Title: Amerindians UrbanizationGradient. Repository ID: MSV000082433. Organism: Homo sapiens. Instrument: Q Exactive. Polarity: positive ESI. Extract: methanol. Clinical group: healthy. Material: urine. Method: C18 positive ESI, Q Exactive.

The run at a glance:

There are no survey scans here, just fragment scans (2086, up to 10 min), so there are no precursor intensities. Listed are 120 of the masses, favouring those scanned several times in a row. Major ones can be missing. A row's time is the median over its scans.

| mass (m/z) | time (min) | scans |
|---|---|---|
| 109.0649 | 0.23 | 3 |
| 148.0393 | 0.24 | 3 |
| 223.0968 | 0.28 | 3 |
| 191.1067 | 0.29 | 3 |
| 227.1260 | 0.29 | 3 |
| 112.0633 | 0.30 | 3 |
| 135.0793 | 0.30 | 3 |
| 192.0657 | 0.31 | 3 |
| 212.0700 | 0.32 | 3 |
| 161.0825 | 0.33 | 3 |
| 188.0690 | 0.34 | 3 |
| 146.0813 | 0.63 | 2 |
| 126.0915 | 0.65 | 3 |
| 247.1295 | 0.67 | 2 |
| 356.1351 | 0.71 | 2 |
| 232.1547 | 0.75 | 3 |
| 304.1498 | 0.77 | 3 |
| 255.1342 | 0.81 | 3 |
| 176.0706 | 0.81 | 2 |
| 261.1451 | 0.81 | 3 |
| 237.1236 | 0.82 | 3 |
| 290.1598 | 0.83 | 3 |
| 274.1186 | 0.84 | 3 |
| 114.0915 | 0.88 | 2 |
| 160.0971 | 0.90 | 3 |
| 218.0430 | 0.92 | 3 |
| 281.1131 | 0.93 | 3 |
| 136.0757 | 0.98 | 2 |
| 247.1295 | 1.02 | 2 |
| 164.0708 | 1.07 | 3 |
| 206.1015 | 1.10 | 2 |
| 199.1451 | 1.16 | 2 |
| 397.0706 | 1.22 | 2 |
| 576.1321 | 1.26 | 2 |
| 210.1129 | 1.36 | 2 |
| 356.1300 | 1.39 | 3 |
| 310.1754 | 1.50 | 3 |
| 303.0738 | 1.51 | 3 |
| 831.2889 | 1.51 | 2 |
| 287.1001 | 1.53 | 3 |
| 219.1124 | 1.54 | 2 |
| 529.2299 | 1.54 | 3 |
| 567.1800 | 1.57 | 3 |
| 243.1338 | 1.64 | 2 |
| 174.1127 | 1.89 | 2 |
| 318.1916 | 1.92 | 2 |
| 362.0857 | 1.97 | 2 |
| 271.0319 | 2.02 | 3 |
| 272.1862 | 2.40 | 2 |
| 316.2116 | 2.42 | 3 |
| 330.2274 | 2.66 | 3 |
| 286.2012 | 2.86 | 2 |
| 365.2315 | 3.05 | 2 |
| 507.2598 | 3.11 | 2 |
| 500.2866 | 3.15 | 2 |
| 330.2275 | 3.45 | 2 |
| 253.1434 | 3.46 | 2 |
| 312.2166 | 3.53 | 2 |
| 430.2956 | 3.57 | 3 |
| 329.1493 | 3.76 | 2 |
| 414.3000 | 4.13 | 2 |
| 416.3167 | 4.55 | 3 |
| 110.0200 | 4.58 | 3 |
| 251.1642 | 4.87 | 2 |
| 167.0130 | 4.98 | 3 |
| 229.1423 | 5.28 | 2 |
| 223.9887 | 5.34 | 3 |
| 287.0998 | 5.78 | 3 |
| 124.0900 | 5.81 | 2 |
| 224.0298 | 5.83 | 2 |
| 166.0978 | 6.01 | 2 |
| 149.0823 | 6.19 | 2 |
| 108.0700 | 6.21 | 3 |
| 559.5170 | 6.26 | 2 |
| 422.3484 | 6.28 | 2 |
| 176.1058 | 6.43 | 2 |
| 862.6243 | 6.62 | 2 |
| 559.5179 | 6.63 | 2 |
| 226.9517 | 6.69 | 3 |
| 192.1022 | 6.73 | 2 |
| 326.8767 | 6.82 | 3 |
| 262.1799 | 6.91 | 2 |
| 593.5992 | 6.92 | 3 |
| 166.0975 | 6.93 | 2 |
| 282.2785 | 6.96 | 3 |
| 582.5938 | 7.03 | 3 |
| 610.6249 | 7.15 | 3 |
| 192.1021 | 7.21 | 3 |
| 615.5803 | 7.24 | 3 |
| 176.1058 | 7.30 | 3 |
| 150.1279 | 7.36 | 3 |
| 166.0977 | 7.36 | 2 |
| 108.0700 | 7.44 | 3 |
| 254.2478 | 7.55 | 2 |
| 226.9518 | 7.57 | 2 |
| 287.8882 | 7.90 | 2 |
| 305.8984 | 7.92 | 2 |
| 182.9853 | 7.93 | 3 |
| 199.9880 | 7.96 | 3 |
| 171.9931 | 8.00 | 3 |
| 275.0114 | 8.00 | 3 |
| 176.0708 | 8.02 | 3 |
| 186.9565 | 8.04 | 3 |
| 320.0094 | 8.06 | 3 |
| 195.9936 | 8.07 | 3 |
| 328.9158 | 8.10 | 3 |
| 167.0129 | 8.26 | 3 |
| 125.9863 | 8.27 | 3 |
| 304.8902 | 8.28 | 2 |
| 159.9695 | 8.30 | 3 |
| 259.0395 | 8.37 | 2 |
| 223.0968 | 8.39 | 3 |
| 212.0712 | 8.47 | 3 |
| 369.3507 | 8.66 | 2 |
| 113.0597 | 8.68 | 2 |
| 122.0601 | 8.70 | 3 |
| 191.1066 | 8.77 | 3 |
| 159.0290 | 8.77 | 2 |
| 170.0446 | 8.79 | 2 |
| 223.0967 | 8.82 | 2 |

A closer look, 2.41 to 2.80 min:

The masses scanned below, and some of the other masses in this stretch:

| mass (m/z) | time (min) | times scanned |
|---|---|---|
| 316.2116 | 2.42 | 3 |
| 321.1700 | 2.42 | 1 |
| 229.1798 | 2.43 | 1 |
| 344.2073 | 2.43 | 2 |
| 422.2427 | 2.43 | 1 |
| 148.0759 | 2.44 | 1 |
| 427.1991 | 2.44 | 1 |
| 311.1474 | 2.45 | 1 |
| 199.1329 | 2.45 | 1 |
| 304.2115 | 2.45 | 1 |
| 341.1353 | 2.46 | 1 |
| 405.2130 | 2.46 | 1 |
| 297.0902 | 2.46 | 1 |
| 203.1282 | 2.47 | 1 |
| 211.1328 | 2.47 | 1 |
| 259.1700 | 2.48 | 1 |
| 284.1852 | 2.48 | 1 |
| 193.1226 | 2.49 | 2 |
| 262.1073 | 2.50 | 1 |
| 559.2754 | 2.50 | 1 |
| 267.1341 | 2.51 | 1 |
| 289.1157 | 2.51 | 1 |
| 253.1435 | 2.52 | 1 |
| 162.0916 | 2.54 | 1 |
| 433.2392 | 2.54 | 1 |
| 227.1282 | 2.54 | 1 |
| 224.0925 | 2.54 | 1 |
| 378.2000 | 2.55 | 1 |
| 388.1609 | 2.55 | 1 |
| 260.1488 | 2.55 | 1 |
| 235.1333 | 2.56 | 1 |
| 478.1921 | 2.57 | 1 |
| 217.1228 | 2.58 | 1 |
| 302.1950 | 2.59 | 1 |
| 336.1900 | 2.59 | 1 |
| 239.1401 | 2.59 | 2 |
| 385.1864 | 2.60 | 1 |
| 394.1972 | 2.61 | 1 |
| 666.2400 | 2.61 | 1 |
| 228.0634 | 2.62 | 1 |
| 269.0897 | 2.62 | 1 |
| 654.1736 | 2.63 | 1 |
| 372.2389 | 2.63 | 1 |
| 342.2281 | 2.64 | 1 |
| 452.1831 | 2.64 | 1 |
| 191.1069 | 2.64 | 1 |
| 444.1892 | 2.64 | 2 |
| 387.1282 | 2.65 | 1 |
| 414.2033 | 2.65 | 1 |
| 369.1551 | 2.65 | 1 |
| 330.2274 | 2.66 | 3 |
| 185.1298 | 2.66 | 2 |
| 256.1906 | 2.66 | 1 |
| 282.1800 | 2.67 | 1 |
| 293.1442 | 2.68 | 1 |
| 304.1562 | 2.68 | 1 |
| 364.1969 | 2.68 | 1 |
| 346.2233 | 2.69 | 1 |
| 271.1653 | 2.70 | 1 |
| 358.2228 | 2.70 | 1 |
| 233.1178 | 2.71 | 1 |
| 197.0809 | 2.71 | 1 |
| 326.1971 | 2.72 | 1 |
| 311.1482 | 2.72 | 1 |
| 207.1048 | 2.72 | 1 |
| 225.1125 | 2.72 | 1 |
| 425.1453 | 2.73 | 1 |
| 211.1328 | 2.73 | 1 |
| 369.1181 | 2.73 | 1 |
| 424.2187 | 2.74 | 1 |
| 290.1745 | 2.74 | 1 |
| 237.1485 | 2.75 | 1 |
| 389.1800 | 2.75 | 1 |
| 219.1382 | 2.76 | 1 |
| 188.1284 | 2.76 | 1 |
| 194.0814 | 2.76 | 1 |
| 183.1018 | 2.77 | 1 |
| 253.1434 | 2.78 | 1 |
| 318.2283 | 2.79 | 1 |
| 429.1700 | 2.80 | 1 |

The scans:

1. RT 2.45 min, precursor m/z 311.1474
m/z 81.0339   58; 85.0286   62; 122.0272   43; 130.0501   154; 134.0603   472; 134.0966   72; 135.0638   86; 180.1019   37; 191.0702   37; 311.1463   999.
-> Tentative composition C14H24NaO6+. This scan alone may not settle the call.

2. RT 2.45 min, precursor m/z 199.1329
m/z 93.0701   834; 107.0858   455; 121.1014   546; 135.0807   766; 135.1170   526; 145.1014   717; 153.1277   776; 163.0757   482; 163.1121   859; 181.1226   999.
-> C11H19O3+; most likely C11H18O3 as [M+H]+. No structure assigned.
Fragment ions: 93.0701 C7H9+ loss of C4H10O3; 107.0858 C8H11+ loss of C3H8O3; 121.1014 C9H13+ loss of C2H6O3; 135.0807 C9H11O+; 135.1170 C10H15+ loss of CH2O2 + H2O; 145.1014 C11H13+ loss of 3 H2O; 153.1277 C10H17O+ loss of CH2O2; 163.1121 C11H15O+ loss of 2 H2O; 181.1226 C11H17O2+ loss of H2O

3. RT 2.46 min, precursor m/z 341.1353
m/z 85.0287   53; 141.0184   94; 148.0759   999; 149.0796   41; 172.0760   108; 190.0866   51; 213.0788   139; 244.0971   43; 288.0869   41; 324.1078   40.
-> C15H21N2O7+; most likely C15H17NO7 as [M+NH4]+. No structure assigned.
Fragment ions: 85.0287 C4H5O2+; 141.0184 C6H5O4+; 148.0759 C9H10NO+ loss of C6H11NO6; 172.0760 C11H10NO+ loss of C4H11NO6; 190.0866 C11H12NO2+ loss of C4H9NO5; 213.0788 C13H11NO2+•; 244.0971 C14H14NO3+; 288.0869 C15H14NO5+ loss of 2 H2O + NH3

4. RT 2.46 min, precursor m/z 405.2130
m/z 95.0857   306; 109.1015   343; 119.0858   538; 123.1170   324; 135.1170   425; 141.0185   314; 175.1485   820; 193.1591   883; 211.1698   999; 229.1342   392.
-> C19H33O9+; most likely C19H32O9 as [M+H]+. No structure assigned. Another ion of the same compound would help confirm this.
Fragment ions: 95.0857 C7H11+; 109.1015 C8H13+; 119.0858 C9H11+; 123.1170 C9H15+; 135.1170 C10H15+; 141.0185 C6H5O4+; 175.1485 C13H19+; 193.1591 C13H21O+; 211.1698 C13H23O2+ loss of C6H10O7

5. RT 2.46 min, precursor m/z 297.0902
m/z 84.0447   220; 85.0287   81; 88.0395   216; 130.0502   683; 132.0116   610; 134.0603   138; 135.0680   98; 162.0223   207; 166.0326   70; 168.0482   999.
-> Losses from the precursor: C5H7NO3 to 168.0482. Tentative formulas, best first: C13H17N2O4S+, score 0.57. Top candidate: [M+H]+ of C13H16N2O4S. Under C13H17N2O4S+: fragments: 168.0482 C8H10NOS+, 166.0326 C8H8NOS+, 162.0223 C5H8NO3S+, 134.0603 C8H8NO+, 132.0116 C4H6NO2S+, 130.0502 C5H8NO3+, 88.0395 C3H6NO2+, 85.0287 C4H5O2+, 84.0447 C4H6NO+. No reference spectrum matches.

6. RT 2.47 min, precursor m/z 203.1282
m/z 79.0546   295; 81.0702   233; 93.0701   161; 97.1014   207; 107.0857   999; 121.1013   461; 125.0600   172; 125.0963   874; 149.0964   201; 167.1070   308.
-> C10H19O4+; most likely C10H18O4 as [M+H]+. No structure assigned.
Fragment ions: 79.0546 C6H7+; 81.0702 C6H9+ loss of C4H10O4; 93.0701 C7H9+; 97.1014 C7H13+ loss of C3H6O4; 107.0857 C8H11+; 121.1013 C9H13+; 125.0600 C7H9O2+; 125.0963 C8H13O+ loss of C2H6O3; 149.0964 C10H13O+ loss of 3 H2O; 167.1070 C10H15O2+ loss of 2 H2O

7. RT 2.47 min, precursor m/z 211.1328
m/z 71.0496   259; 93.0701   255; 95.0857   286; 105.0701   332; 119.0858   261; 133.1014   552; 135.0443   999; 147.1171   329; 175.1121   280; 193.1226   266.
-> C12H19O3+; most likely C12H18O3 as [M+H]+. No structure assigned.
Fragment ions: 71.0496 C4H7O+ loss of C8H12O2; 93.0701 C7H9+ loss of C5H10O3; 95.0857 C7H11+ loss of C5H8O3; 105.0701 C8H9+ loss of C4H10O3; 119.0858 C9H11+ loss of C3H8O3; 133.1014 C10H13+ loss of C2H6O3; 147.1171 C11H15+ loss of CH2O2 + H2O; 175.1121 C12H15O+ loss of 2 H2O; 193.1226 C12H17O2+ loss of H2O
Chance of each structure for C12H18O3 [M+H]+: Jasmonic acid, CCC=CCC1C(=O)CCC1CC(=O)O, p=0.10; other, p=0.90

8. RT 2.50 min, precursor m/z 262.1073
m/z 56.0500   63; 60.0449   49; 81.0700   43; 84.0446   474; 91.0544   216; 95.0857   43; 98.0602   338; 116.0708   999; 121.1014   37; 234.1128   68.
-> C14H16NO4+; most likely C14H15NO4 as [M+H]+. No structure assigned.
Fragment ions: 56.0500 C3H6N+; 60.0449 C2H6NO+; 81.0700 C6H9+ loss of C8H7NO4; 84.0446 C4H6NO+ loss of C10H10O3; 91.0544 C7H7+ loss of C7H9NO4; 95.0857 C7H11+ loss of C7H5NO4; 98.0602 C5H8NO+ loss of C9H8O3; 116.0708 C5H10NO2+ loss of C9H6O2; 234.1128 C13H16NO3+ loss of CO
Chance of each structure for C14H17NO5 [M+H-H2O]+: 2-[(2-phenylacetyl)amino]hexanedioic acid, O=C(O)CCCC(NC(=O)Cc1ccccc1)C(=O)O, p=0.09; 5-methoxy-5-oxo-2-[(2-phenylacetyl)amino]pentanoic acid, COC(=O)CCC(NC(=O)Cc1ccccc1)C(=O)O, p=0.03; other, p=0.88

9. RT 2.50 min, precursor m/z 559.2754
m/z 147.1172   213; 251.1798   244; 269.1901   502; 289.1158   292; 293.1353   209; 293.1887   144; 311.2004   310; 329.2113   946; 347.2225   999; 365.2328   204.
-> C27H43O12+; most likely C27H42O12 as [M+H]+. No structure assigned.
Fragment ions: 147.1172 C11H15+; 251.1798 C19H23+; 269.1901 C19H25O+; 329.2113 C21H29O3+; 347.2225 C21H31O4+; 365.2328 C21H33O5+ loss of C6H10O7

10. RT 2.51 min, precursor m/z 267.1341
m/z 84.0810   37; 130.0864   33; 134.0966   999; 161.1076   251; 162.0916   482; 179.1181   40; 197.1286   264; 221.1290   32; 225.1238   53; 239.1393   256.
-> C13H19N2O4+; most likely C13H18N2O4 as [M+H]+. No structure assigned.
Fragment ions: 134.0966 C9H12N+ loss of C4H7NO4; 161.1076 C10H13N2+ loss of C3H6O4; 162.0916 C10H12NO+ loss of C3H7NO3; 179.1181 C10H15N2O+ loss of C3H4O3; 197.1286 C10H17N2O2+ loss of C3H2O2; 225.1238 C11H17N2O3+ loss of C2H2O; 239.1393 C12H19N2O3+ loss of CO
Chance of each structure for C13H18N2O4 [M+H]+: CC(=O)NC(CCCCn1cccc1C=O)C(=O)O (in silico), p=0.19; other, p=0.81

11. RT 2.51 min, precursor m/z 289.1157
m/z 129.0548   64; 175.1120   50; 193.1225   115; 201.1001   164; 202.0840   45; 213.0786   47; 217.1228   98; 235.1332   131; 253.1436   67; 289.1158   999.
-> Comes out with scan 10, and the two masses fit one molecule, C13H18N2O4, as [M+H]+ there and [M+Na]+ here. The ion is then C13H18N2NaO4+.
Fragment ions: 129.0548 C6H9O3+ loss of C7H9N2NaO; 175.1120 C12H15O+ loss of CH3N2NaO3; 193.1225 C12H17O2+ loss of CHN2NaO2; 201.1001 C10H14N2NaO+ loss of C3H4O3; 202.0840 C10H13NNaO2+ loss of C3H5NO2; 213.0786 C13H11NO2+•; 289.1158 C13H18N2NaO4+ (precursor)

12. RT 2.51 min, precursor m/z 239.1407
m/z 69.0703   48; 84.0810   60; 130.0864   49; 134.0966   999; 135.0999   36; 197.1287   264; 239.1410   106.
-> C12H19N2O3+; most likely C12H18N2O3 as [M+H]+. No structure assigned. Class: Carboxylic acids and derivatives.
Fragment ions: 69.0703 C5H9+ loss of C7H10N2O3; 84.0810 C5H10N+ loss of C7H9NO3; 130.0864 C6H12NO2+ loss of C6H7NO; 134.0966 C9H12N+ loss of C3H7NO3; 197.1287 C10H17N2O2+ loss of C2H2O; 239.1410 C12H19N2O3+ (precursor)
Chance of each structure for C12H18N2O3 [M+H]+: CC(=O)NC(CCCCn1cccc1)C(=O)O (in silico), p=0.20; other, p=0.80

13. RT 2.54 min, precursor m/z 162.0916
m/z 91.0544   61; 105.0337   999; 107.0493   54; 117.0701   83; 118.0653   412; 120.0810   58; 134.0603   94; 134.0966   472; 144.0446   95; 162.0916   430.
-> Composition C10H12NO+; not identified further.
Fragment ions: 91.0544 C7H7+ loss of C3H5NO; 105.0337 C7H5O+ loss of C3H7N; 107.0493 C7H7O+ loss of C3H5N; 117.0701 C9H9+ loss of CH3NO; 118.0653 C8H8N+ loss of C2H4O; 120.0810 C8H10N+ loss of C2H2O; 134.0603 C8H8NO+ loss of C2H4; 134.0966 C9H12N+ loss of CO; 162.0916 C10H12NO+ (precursor)

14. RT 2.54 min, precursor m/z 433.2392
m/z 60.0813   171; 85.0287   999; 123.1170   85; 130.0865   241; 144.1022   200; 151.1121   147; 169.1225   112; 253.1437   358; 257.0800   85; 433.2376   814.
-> C20H37N2O6S+; most likely C20H36N2O6S as [M+H]+. No structure assigned.
Fragment ions: 60.0813 C3H10N+; 85.0287 C4H5O2+; 123.1170 C9H15+; 130.0865 C6H12NO2+; 144.1022 C7H14NO2+; 151.1121 C10H15O+; 169.1225 C10H17O2+; 253.1437 C14H21O4+ loss of C6H16N2O2S; 257.0800 C7H17N2O6S+ loss of C13H20; 433.2376 C20H37N2O6S+ (precursor)
Chance of each structure for C20H36N2O6S [M+H]+: CCCCCC=CC(CC(=O)OC(CC(=O)[O-])C[N+](C)(C)C)SCC(N)C(=O)O (in silico), p=0.14; CCCCCC=CC(CC(=O)OC(CCC(=O)[O-])[N+](C)(C)C)SCC(N)C(=O)O (in silico), p=0.03; other, p=0.83

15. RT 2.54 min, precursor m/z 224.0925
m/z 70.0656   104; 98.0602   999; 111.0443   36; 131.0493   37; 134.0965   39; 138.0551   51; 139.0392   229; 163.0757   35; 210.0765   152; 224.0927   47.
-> C11H14NO4+; most likely C11H13NO4 as [M+H]+. No structure assigned.
Fragment ions: 70.0656 C4H8N+ loss of C7H6O4; 98.0602 C5H8NO+ loss of C6H6O3; 138.0551 C7H8NO2+ loss of C4H6O2; 139.0392 C7H7O3+ loss of C4H7NO; 210.0765 C10H12NO4+ loss of CH2; 224.0927 C11H14NO4+ (precursor)
Chance of each structure for C11H13NO4 [M+H]+: COC(=O)c1ccc(CN2CCCC2=O)o1 (in silico), p=0.19; other, p=0.81

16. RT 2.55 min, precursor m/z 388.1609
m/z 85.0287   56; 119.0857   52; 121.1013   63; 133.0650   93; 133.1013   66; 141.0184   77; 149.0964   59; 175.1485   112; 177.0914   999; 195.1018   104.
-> C17H26NO9+; most likely C17H22O9 as [M+NH4]+. No structure assigned.
Fragment ions: 85.0287 C4H5O2+; 119.0857 C9H11+; 121.1013 C9H13+; 133.0650 C9H9O+; 133.1013 C10H13+; 141.0184 C6H5O4+; 149.0964 C10H13O+; 175.1485 C13H19+; 177.0914 C11H13O2+; 195.1018 C11H15O3+ loss of C6H11NO6

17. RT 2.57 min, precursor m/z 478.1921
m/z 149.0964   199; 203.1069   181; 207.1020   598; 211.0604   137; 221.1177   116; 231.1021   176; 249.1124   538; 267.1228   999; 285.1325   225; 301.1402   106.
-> C20H32NO12+; most likely C20H28O12 as [M+NH4]+. No structure assigned.
Fragment ions: 149.0964 C10H13O+; 203.1069 C13H15O2+; 207.1020 C12H15O3+; 211.0604 C10H11O5+; 221.1177 C13H17O3+; 231.1021 C14H15O3+; 249.1124 C14H17O4+; 267.1228 C14H19O5+; 285.1325 C14H21O6+ loss of C6H11NO6

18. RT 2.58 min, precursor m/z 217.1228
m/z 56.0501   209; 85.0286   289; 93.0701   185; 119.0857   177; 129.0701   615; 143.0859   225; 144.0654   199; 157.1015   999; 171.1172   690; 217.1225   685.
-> Composition C14H17O2+; not identified further.
Fragment ions: 85.0286 C4H5O2+ loss of C10H12; 93.0701 C7H9+ loss of C7H8O2; 119.0857 C9H11+ loss of C5H6O2; 129.0701 C10H9+ loss of C4H8O2; 143.0859 C11H11+ loss of C3H6O2; 157.1015 C12H13+ loss of C2H4O2; 171.1172 C13H15+ loss of CH2O2; 217.1225 C14H17O2+ (precursor)

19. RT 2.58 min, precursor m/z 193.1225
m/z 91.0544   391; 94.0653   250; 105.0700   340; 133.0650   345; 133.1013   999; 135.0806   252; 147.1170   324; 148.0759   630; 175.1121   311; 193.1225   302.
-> Tentatively Jasmonic acid, CCC=CCC1C(=O)CCC1CC(=O)O or a related isomer (C12H18O3, [M+H-H2O]+).
Fragment ions: 91.0544 C7H7+ loss of C5H10O2; 105.0700 C8H9+ loss of C4H8O2; 133.0650 C9H9O+ loss of C3H8O; 133.1013 C10H13+ loss of C2H4O2; 135.0806 C9H11O+ loss of C3H6O; 147.1170 C11H15+ loss of CH2O2; 175.1121 C12H15O+ loss of H2O; 193.1225 C12H17O2+ (precursor)
Chance of each structure for C12H18O3 [M+H-H2O]+: Jasmonic acid, CCC=CCC1C(=O)CCC1CC(=O)O, p=0.20; other, p=0.80

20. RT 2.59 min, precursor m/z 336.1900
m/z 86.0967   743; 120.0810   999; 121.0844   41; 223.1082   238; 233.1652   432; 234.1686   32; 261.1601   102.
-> C17H26N3O4+; most likely C17H25N3O4 as [M+H]+. No structure assigned. Class: Polypeptides.
Fragment ions: 86.0967 C5H12N+; 120.0810 C8H10N+; 223.1082 C11H15N2O3+ loss of C6H11NO; 233.1652 C14H21N2O+ loss of C3H5NO3; 261.1601 C15H21N2O2+ loss of C2H5NO2
Chance of each structure for C17H25N3O4 [M+H]+: Ile-Phe-Gly, CCC(C)C(N)C(=O)NC(Cc1ccccc1)C(=O)NCC(=O)O, p=0.48; other, p=0.52

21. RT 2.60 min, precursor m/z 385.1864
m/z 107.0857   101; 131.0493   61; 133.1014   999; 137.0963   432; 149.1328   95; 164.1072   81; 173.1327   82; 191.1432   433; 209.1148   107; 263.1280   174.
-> C19H29O8+; most likely C19H28O8 as [M+H]+. No structure assigned.
Fragment ions: 107.0857 C8H11+; 131.0493 C9H7O+; 133.1014 C10H13+; 137.0963 C9H13O+; 149.1328 C11H17+; 173.1327 C13H17+; 191.1432 C13H19O+ loss of C6H10O7; 263.1280 C15H19O4+ loss of C4H10O4
Chance of each structure for C19H28O8 [M+H]+: CC1=CC(=O)CC(C)(C)C1C=CC(C)OC1OC(C(=O)O)C(O)C(O)C1O (in silico), p=0.13; other, p=0.87

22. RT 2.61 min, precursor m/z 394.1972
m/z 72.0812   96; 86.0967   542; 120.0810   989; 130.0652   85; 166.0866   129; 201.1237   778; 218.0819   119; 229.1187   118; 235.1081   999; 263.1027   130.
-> Tentatively Leu-Phe-Asp, CC(C)CC(N)C(=O)NC(Cc1ccccc1)C(=O)NC(CC(=O)O)C(=O)O or a related isomer (C19H27N3O6, [M+H]+).
Fragment ions: 72.0812 C4H10N+; 86.0967 C5H12N+; 120.0810 C8H10N+; 130.0652 C9H8N+; 166.0866 C9H12NO2+; 201.1237 C9H17N2O3+ loss of C10H11NO3; 218.0819 C12H12NO3+ loss of C7H16N2O3; 229.1187 C10H17N2O4+ loss of C9H11NO2; 235.1081 C12H15N2O3+ loss of C7H13NO3; 263.1027 C13H15N2O4+ loss of C6H13NO2

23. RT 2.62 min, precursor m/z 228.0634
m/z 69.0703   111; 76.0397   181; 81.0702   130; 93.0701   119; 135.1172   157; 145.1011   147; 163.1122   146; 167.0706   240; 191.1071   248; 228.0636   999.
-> Tentative composition C11H11NNaO3+. Another ion of the same compound would help confirm this.
Fragment ions: 69.0703 C5H9+ loss of C6H2NNaO3; 76.0397 C2H6NO2+ loss of C9H5NaO; 81.0702 C6H9+ loss of C5H2NNaO3; 93.0701 C7H9+ loss of C4H2NNaO3; 228.0636 C11H11NNaO3+ (precursor)

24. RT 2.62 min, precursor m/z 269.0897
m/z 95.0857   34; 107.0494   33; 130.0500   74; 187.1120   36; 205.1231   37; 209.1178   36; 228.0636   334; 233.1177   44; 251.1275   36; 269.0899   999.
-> C13H14N2NaO3+; most likely C13H14N2O3 as [M+Na]+. No structure assigned.
Fragment ions: 95.0857 C7H11+ loss of C6H3N2NaO3; 107.0494 C7H7O+ loss of C6H7N2NaO2; 130.0500 C5H8NO3+ loss of C8H6NNa; 228.0636 C11H11NNaO3+ loss of C2H3N; 269.0899 C13H14N2NaO3+ (precursor)
Chance of each structure for C13H14N2O3 [M+Na]+: Antineoplaston A10, O=C1CCC(NC(=O)Cc2ccccc2)C(=O)N1, p=0.26; other, p=0.74

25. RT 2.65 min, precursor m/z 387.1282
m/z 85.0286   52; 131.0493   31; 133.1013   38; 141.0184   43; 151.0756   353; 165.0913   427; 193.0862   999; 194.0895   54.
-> C17H23O10+; most likely C17H22O10 as [M+H]+. No structure assigned. Class: Organooxygen compounds.
Fragment ions: 85.0286 C4H5O2+; 141.0184 C6H5O4+; 151.0756 C9H11O2+; 165.0913 C10H13O2+; 193.0862 C11H13O3+ loss of C6H10O7
Chance of each structure for C17H22O10 [M+H]+: COc1cc(CCC(=O)OC2OC(C(=O)O)C(O)C(O)C2O)cc(OC)c1 (in silico), p=0.13; other, p=0.87

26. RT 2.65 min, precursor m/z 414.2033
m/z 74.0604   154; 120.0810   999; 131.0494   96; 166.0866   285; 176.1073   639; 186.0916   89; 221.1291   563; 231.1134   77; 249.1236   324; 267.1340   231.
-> [M+H]+ of C22H27N3O5; probably Phe-Thr-Phe, CC(O)C(NC(=O)C(N)Cc1ccccc1)C(=O)NC(Cc1ccccc1)C(=O)O or a near isomer. Class: Polypeptides.
Fragment ions: 74.0604 C3H8NO+; 120.0810 C8H10N+; 131.0494 C9H7O+; 166.0866 C9H12NO2+; 176.1073 C11H14NO+; 186.0916 C12H12NO+; 221.1291 C12H17N2O2+ loss of C10H11NO3; 231.1134 C13H15N2O2+ loss of C9H13NO3; 249.1236 C13H17N2O3+ loss of C9H11NO2; 267.1340 C13H19N2O4+ loss of C9H9NO

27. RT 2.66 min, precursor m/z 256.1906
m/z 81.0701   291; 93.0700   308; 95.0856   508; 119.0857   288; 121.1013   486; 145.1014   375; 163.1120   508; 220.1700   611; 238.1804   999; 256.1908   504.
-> Composition C14H26NO3+; not identified further.
Fragment ions: 81.0701 C6H9+ loss of C8H17NO3; 93.0700 C7H9+ loss of C7H17NO3; 95.0856 C7H11+ loss of C7H15NO3; 119.0857 C9H11+; 121.1013 C9H13+ loss of C5H13NO3; 145.1014 C11H13+; 163.1120 C11H15O+; 220.1700 C14H22NO+ loss of 2 H2O; 238.1804 C14H24NO2+ loss of H2O; 256.1908 C14H26NO3+ (precursor)

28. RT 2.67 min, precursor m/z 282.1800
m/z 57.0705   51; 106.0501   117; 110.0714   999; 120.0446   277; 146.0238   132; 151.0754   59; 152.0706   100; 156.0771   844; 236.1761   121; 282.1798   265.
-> C14H23N3O3, [M+H]+: CCCCCCCC(=O)NC(Cc1c[nH]cn1)C(=O)O or an isomer (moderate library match).
Fragment ions: 57.0705 C4H9+; 110.0714 C5H8N3+ loss of C9H16O3; 156.0771 C6H10N3O2+ loss of C8H14O; 236.1761 C13H22N3O+ loss of CH2O2; 282.1798 C14H24N3O3+ (precursor)

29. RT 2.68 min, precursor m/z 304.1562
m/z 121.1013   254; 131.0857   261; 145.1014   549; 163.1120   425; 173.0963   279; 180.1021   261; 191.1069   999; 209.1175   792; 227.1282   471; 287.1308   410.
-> Tentative composition C14H26NO4S+. This scan alone may not settle the call.
Fragment ions: 121.1013 C9H13+ loss of C5H13NO4S; 131.0857 C10H11+; 145.1014 C11H13+; 163.1120 C11H15O+; 173.0963 C12H13O+; 180.1021 C10H14NO2+; 191.1069 C12H15O2+; 209.1175 C12H17O3+; 227.1282 C12H19O4+ loss of C2H7NS; 287.1308 C14H23O4S+ loss of NH3

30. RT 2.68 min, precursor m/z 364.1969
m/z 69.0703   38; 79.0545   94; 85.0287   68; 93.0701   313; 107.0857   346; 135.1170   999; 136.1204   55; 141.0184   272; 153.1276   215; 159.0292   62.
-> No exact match. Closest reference: 2-(hydroxymethyl)-6-[4-(hydroxymethyl)-1-propan-2-ylcyclohex-3-en-1-yl]oxyoxane-3,4,5-triol, CC(C)C1(OC2OC(CO)C(O)C(O)C2O)CC=C(CO)CC1 ([M+NH4]+ 350.2173), shifted by +13.9793 (+O -H2). Formula C16H26O8, [M+NH4]+. Most simply CH2 oxidized to a carbonyl, position undetermined. The scaffold is a hypothesis.
Fragment ions: 79.0545 C6H7+; 85.0287 C4H5O2+; 93.0701 C7H9+; 107.0857 C8H11+; 135.1170 C10H15+; 141.0184 C6H5O4+; 153.1276 C10H17O+; 159.0292 C6H7O5+

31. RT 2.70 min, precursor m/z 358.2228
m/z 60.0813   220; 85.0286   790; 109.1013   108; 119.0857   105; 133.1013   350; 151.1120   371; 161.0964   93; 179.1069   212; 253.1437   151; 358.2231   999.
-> acylcarnitine; CAR 11:2;O2; C18H31NO6; [M+H]+. Only the carbons, unsaturation and extra oxygens of the chain are known.
Fragment ions: 60.0813 C3H10N+; 85.0286 C4H5O2+; 109.1013 C8H13+; 119.0857 C9H11+; 133.1013 C10H13+; 151.1120 C10H15O+; 161.0964 C11H13O+; 179.1069 C11H15O2+ loss of C7H17NO4; 253.1437 C14H21O4+ loss of C4H11NO2; 358.2231 C18H32NO6+ (precursor)

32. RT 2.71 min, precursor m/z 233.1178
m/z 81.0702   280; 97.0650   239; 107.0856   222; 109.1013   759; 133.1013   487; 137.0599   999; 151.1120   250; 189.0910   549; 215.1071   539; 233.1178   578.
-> Composition C14H17O3+; not identified further. This scan alone may not settle the call.
Fragment ions: 81.0702 C6H9+ loss of C8H8O3; 97.0650 C6H9O+ loss of C8H8O2; 107.0856 C8H11+ loss of C6H6O3; 109.1013 C8H13+ loss of C6H4O3; 133.1013 C10H13+ loss of C4H4O3; 137.0599 C8H9O2+ loss of C6H8O; 151.1120 C10H15O+ loss of C4H2O2; 189.0910 C12H13O2+ loss of C2H4O; 215.1071 C14H15O2+ loss of H2O; 233.1178 C14H17O3+ (precursor)

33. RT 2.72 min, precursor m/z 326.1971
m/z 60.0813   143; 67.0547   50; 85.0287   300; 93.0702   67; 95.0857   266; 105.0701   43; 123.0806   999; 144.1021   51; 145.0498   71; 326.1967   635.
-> Tentatively the lipid CAR 10:3;O (C17H27NO5, [M+H]+).
Fragment ions: 60.0813 C3H10N+; 67.0547 C5H7+; 85.0287 C4H5O2+; 93.0702 C7H9+; 95.0857 C7H11+; 105.0701 C8H9+; 123.0806 C8H11O+; 144.1021 C7H14NO2+ loss of C10H14O3; 145.0498 C6H9O4+ loss of C11H19NO; 326.1967 C17H28NO5+ (precursor)

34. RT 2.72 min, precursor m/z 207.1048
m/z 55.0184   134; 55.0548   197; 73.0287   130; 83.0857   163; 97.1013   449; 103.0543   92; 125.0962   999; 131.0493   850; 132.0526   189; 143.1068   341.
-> C9H19O3S+; most likely C9H18O3S as [M+H]+. No structure assigned.
Fragment ions: 55.0184 C3H3O+; 55.0548 C4H7+ loss of C5H12O3S; 73.0287 C3H5O2+ loss of C6H14OS; 83.0857 C6H11+ loss of C3H8O3S; 97.1013 C7H13+ loss of C2H6O3S; 103.0543 C8H7+; 125.0962 C8H13O+; 143.1068 C8H15O2+ loss of CH4OS
Chance of each structure for C9H18O3S [M+H]+: C[S+]([O-])CCCCCCCC(=O)O (in silico), p=0.12; other, p=0.88

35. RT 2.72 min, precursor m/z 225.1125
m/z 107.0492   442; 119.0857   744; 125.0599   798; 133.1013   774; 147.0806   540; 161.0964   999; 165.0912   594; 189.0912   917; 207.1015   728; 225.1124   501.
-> Composition C12H17O4+; not identified further.
Fragment ions: 107.0492 C7H7O+ loss of C5H10O3; 119.0857 C9H11+ loss of C3H6O4; 125.0599 C7H9O2+ loss of C5H8O2; 133.1013 C10H13+ loss of C2H4O4; 147.0806 C10H11O+ loss of C2H6O3; 161.0964 C11H13O+ loss of CH2O2 + H2O; 165.0912 C10H13O2+ loss of C2H4O2; 189.0912 C12H13O2+ loss of 2 H2O; 207.1015 C12H15O3+ loss of H2O; 225.1124 C12H17O4+ (precursor)

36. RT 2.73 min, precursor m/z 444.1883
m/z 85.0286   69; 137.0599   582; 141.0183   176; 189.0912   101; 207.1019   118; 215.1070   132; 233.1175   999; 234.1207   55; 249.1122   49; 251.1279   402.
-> C20H30NO10+; most likely C20H26O10 as [M+NH4]+. No structure assigned.
Fragment ions: 85.0286 C4H5O2+; 137.0599 C8H9O2+; 141.0183 C6H5O4+; 189.0912 C12H13O2+; 207.1019 C12H15O3+; 215.1070 C14H15O2+; 233.1175 C14H17O3+; 249.1122 C14H17O4+ loss of C6H13NO6; 251.1279 C14H19O4+ loss of C6H11NO6
Chance of each structure for C20H26O10 [M+NH4]+: delta-CEHC glucuronide, Cc1cc(OC2OC(C(=O)O)C(O)C(O)C2O)cc2c1OC(C)(CCC(=O)O)CC2, p=0.14; other, p=0.86

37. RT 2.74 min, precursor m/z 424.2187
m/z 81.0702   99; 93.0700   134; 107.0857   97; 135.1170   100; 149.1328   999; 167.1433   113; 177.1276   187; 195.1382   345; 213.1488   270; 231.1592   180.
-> C18H34NO10+; most likely C18H30O10 as [M+NH4]+. No structure assigned.
Fragment ions: 81.0702 C6H9+; 93.0700 C7H9+; 107.0857 C8H11+; 135.1170 C10H15+; 149.1328 C11H17+; 167.1433 C11H19O+; 177.1276 C12H17O+; 195.1382 C12H19O2+; 213.1488 C12H21O3+; 231.1592 C12H23O4+ loss of C6H11NO6

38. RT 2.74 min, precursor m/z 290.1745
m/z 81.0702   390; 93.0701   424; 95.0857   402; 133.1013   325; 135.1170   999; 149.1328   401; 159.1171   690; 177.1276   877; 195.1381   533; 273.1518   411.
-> Tentative formulas, best first: C17H24NO3+, score 0.88. Under C17H24NO3+: fragments: 195.1381 C12H19O2+, 177.1276 C12H17O+, 159.1171 C12H15+, 149.1328 C11H17+, 135.1170 C10H15+, 133.1013 C10H13+, 95.0857 C7H11+, 93.0701 C7H9+, 81.0702 C6H9+. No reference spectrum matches.

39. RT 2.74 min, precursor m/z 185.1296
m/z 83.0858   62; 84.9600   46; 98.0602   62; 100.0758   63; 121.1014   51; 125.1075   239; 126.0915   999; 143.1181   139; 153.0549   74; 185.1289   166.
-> C9H17N2O2+; most likely C9H16N2O2 as [M+H]+. No structure assigned.
Fragment ions: 83.0858 C6H11+ loss of C3H6N2O2; 98.0602 C5H8NO+ loss of C4H9NO; 100.0758 C5H10NO+ loss of C4H7NO; 125.1075 C7H13N2+ loss of C2H4O2; 126.0915 C7H12NO+ loss of C2H5NO; 143.1181 C7H15N2O+ loss of C2H2O; 185.1289 C9H17N2O2+ (precursor)
Chance of each structure for C9H16N2O2 [M+H]+: N-[3-(2-oxopyrrolidin-1-yl)propyl]acetamide, CC(=O)NCCCN1CCCC1=O, p=0.36; other, p=0.64

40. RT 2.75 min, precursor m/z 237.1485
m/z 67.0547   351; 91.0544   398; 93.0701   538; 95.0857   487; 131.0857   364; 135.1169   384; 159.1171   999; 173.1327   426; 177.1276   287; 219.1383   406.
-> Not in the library, but it fragments like 8-[3-oxo-2-[(E)-pent-2-enyl]cyclopenten-1-yl]octanoic acid (CCC=CCC1=C(CCCCCCCC(=O)O)CCC1=O) offset by -56.0626 = -C4H8. Formula C14H20O3, [M+H]+. Treat the relationship as a lead only.
Fragment ions: 91.0544 C7H7+ loss of C7H14O3; 93.0701 C7H9+ loss of C7H12O3; 95.0857 C7H11+ loss of C7H10O3; 131.0857 C10H11+ loss of C4H10O3; 135.1169 C10H15+ loss of C4H6O3; 159.1171 C12H15+ loss of C2H6O3; 173.1327 C13H17+ loss of CH2O2 + H2O; 177.1276 C12H17O+ loss of C2H4O2; 219.1383 C14H19O2+ loss of H2O

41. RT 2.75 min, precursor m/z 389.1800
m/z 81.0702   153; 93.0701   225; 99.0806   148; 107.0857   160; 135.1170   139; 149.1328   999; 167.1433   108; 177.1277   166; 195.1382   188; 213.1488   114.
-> Appears at about the same time as scan 37, and the two masses fit one molecule, C18H30O10, as [M+NH4]+ there and [M+H-H2O]+ here. The ion is then C18H29O9+.
Fragment ions: 81.0702 C6H9+; 93.0701 C7H9+; 99.0806 C6H11O+; 107.0857 C8H11+; 135.1170 C10H15+; 149.1328 C11H17+; 167.1433 C11H19O+; 177.1277 C12H17O+; 195.1382 C12H19O2+ loss of C6H10O7; 213.1488 C12H21O3+ loss of C6H8O6

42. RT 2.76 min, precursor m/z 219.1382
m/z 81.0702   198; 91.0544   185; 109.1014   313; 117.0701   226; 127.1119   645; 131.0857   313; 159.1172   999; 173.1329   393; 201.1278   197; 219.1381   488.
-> Composition C14H19O2+; not identified further.
Fragment ions: 81.0702 C6H9+ loss of C8H10O2; 91.0544 C7H7+ loss of C7H12O2; 109.1014 C8H13+ loss of C6H6O2; 117.0701 C9H9+ loss of C5H10O2; 127.1119 C8H15O+ loss of C6H4O; 131.0857 C10H11+ loss of C4H8O2; 159.1172 C12H15+ loss of C2H4O2; 173.1329 C13H17+ loss of CH2O2; 201.1278 C14H17O+ loss of H2O; 219.1381 C14H19O2+ (precursor)

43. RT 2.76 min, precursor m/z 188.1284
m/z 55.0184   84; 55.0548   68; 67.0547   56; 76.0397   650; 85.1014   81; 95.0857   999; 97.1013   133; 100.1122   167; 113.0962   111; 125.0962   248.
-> C9H18NO3+; most likely C9H17NO3 as [M+H]+. No structure assigned. Class: Carboxylic acids and derivatives.
Fragment ions: 55.0184 C3H3O+ loss of C6H15NO2; 55.0548 C4H7+ loss of C5H11NO3; 67.0547 C5H7+ loss of C4H11NO3; 76.0397 C2H6NO2+ loss of C7H12O; 85.1014 C6H13+ loss of C3H5NO3; 95.0857 C7H11+ loss of C2H7NO3; 97.1013 C7H13+ loss of C2H5NO3; 100.1122 C6H14N+ loss of C3H4O3; 113.0962 C7H13O+ loss of C2H5NO2; 125.0962 C8H13O+ loss of CH5NO2
Chance of each structure for C9H17NO3 [M+H]+: N-Heptanoylglycine, CCCCCCC(=O)NCC(=O)O, p=0.46; 4-methylhexanoylglycine, CCC(C)CCC(=O)NCC(=O)O, p=0.14; CC(C)CCCC(=O)NCC(=O)O (in silico), p=0.04; other, p=0.36

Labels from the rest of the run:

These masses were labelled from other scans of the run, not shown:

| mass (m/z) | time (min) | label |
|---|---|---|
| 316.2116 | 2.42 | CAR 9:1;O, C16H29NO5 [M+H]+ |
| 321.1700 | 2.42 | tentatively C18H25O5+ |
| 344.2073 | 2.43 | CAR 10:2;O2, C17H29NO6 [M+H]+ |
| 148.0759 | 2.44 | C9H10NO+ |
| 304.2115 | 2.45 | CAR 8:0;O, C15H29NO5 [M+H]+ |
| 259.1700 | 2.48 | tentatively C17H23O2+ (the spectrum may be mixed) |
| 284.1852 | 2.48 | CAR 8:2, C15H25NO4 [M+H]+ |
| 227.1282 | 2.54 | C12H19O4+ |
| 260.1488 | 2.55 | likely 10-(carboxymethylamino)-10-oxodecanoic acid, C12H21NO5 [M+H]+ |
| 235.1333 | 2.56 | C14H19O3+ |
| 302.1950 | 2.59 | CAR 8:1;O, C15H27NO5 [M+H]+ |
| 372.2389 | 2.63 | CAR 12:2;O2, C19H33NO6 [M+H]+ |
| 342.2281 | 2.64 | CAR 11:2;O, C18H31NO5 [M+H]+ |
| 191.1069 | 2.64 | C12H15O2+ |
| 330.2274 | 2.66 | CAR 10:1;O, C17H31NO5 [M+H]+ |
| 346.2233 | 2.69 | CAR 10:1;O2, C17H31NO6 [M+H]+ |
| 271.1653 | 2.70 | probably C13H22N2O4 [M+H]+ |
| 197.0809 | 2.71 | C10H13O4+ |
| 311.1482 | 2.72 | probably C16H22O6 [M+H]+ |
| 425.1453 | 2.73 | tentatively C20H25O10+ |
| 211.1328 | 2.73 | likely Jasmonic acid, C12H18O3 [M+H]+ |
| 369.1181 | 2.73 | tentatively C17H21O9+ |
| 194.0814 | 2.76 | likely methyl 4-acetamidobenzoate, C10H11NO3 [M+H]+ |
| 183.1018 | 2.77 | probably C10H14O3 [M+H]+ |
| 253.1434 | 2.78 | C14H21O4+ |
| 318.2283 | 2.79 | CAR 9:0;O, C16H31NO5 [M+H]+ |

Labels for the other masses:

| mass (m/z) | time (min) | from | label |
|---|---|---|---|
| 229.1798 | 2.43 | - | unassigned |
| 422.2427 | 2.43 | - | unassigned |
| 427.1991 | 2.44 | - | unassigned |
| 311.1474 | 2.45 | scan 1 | tentatively C14H24NaO6+ |
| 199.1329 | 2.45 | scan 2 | probably C11H18O3 [M+H]+ |
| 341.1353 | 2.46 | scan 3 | probably C15H17NO7 [M+NH4]+ |
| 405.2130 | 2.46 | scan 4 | probably C19H32O9 [M+H]+ |
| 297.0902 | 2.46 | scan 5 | unassigned |
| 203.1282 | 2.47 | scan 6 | probably C10H18O4 [M+H]+ |
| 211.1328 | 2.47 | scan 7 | probably C12H18O3 [M+H]+ |
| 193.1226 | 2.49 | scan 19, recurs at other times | tentatively Jasmonic acid or an isomer, C12H18O3 [M+H-H2O]+ (perhaps background, or a peak's tail) |
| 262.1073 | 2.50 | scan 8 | probably C14H15NO4 [M+H]+ |
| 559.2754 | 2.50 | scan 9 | probably C27H42O12 [M+H]+ |
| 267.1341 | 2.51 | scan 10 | probably C13H18N2O4 [M+H]+ |
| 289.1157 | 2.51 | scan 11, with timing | probably [M+Na]+ of the molecule that gives 267.1341 (C13H18N2O4) |
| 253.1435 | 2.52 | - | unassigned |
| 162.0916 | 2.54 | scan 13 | C10H12NO+ |
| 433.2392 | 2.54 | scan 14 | probably C20H36N2O6S [M+H]+ |
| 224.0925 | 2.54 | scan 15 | probably C11H13NO4 [M+H]+ |
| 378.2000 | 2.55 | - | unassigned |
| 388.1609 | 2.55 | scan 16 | probably C17H22O9 [M+NH4]+ |
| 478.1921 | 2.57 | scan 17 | probably C20H28O12 [M+NH4]+ |
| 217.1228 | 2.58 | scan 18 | C14H17O2+ |
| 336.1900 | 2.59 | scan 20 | probably C17H25N3O4 [M+H]+ |
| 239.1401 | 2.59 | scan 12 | probably C12H18N2O3 [M+H]+ |
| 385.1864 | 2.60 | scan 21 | probably C19H28O8 [M+H]+ |
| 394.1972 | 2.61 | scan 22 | tentatively Leu-Phe-Asp or an isomer, C19H27N3O6 [M+H]+ |
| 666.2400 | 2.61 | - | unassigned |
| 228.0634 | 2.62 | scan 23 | tentatively C11H11NNaO3+ |
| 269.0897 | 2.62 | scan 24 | probably C13H14N2O3 [M+Na]+ |
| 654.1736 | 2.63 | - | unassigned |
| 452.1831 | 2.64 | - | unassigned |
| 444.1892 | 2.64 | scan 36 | probably C20H26O10 [M+NH4]+ |
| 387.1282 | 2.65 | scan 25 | probably C17H22O10 [M+H]+ |
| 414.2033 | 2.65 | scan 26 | likely Phe-Thr-Phe or an isomer, C22H27N3O5 [M+H]+ |
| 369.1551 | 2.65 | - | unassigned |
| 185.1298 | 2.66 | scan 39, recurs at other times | probably C9H16N2O2 [M+H]+ (perhaps background, or a peak's tail) |
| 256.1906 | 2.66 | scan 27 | C14H26NO3+ |
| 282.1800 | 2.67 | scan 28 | tentatively CCCCCCCC(=O)NC(Cc1c[nH]cn1)C(=O)O or an isomer, C14H23N3O3 [M+H]+ |
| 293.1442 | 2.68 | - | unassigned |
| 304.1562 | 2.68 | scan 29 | tentatively C14H26NO4S+ |
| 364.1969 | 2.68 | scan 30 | probably C16H26O8 [M+NH4]+ |
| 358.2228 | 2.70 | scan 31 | CAR 11:2;O2, C18H31NO6 [M+H]+ |
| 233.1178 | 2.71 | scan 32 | probably C14H17O3+ |
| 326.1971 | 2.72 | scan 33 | tentatively CAR 10:3;O, C17H27NO5 [M+H]+ |
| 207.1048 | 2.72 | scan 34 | probably C9H18O3S [M+H]+ |
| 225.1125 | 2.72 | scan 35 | C12H17O4+ |
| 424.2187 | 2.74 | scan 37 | probably C18H30O10 [M+NH4]+ |
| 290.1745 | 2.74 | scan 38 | unassigned |
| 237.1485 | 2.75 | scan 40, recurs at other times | probably C14H20O3 [M+H]+ (perhaps background, or a peak's tail) |
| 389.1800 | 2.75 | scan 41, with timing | probably [M+H-H2O]+ of the molecule that gives 424.2187 (C18H30O10) |
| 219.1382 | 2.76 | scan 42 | C14H19O2+ |
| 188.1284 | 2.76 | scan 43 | probably C9H17NO3 [M+H]+ |
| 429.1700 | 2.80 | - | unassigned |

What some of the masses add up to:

- At 2.51 min, 2 masses probably come from one molecule, C13H18N2O4: 267.1341 [M+H]+ and 289.1157 [M+Na]+.
- At 2.74 min, 2 masses probably come from one molecule, C18H30O10: 424.2187 [M+NH4]+ and 389.1800 [M+H-H2O]+.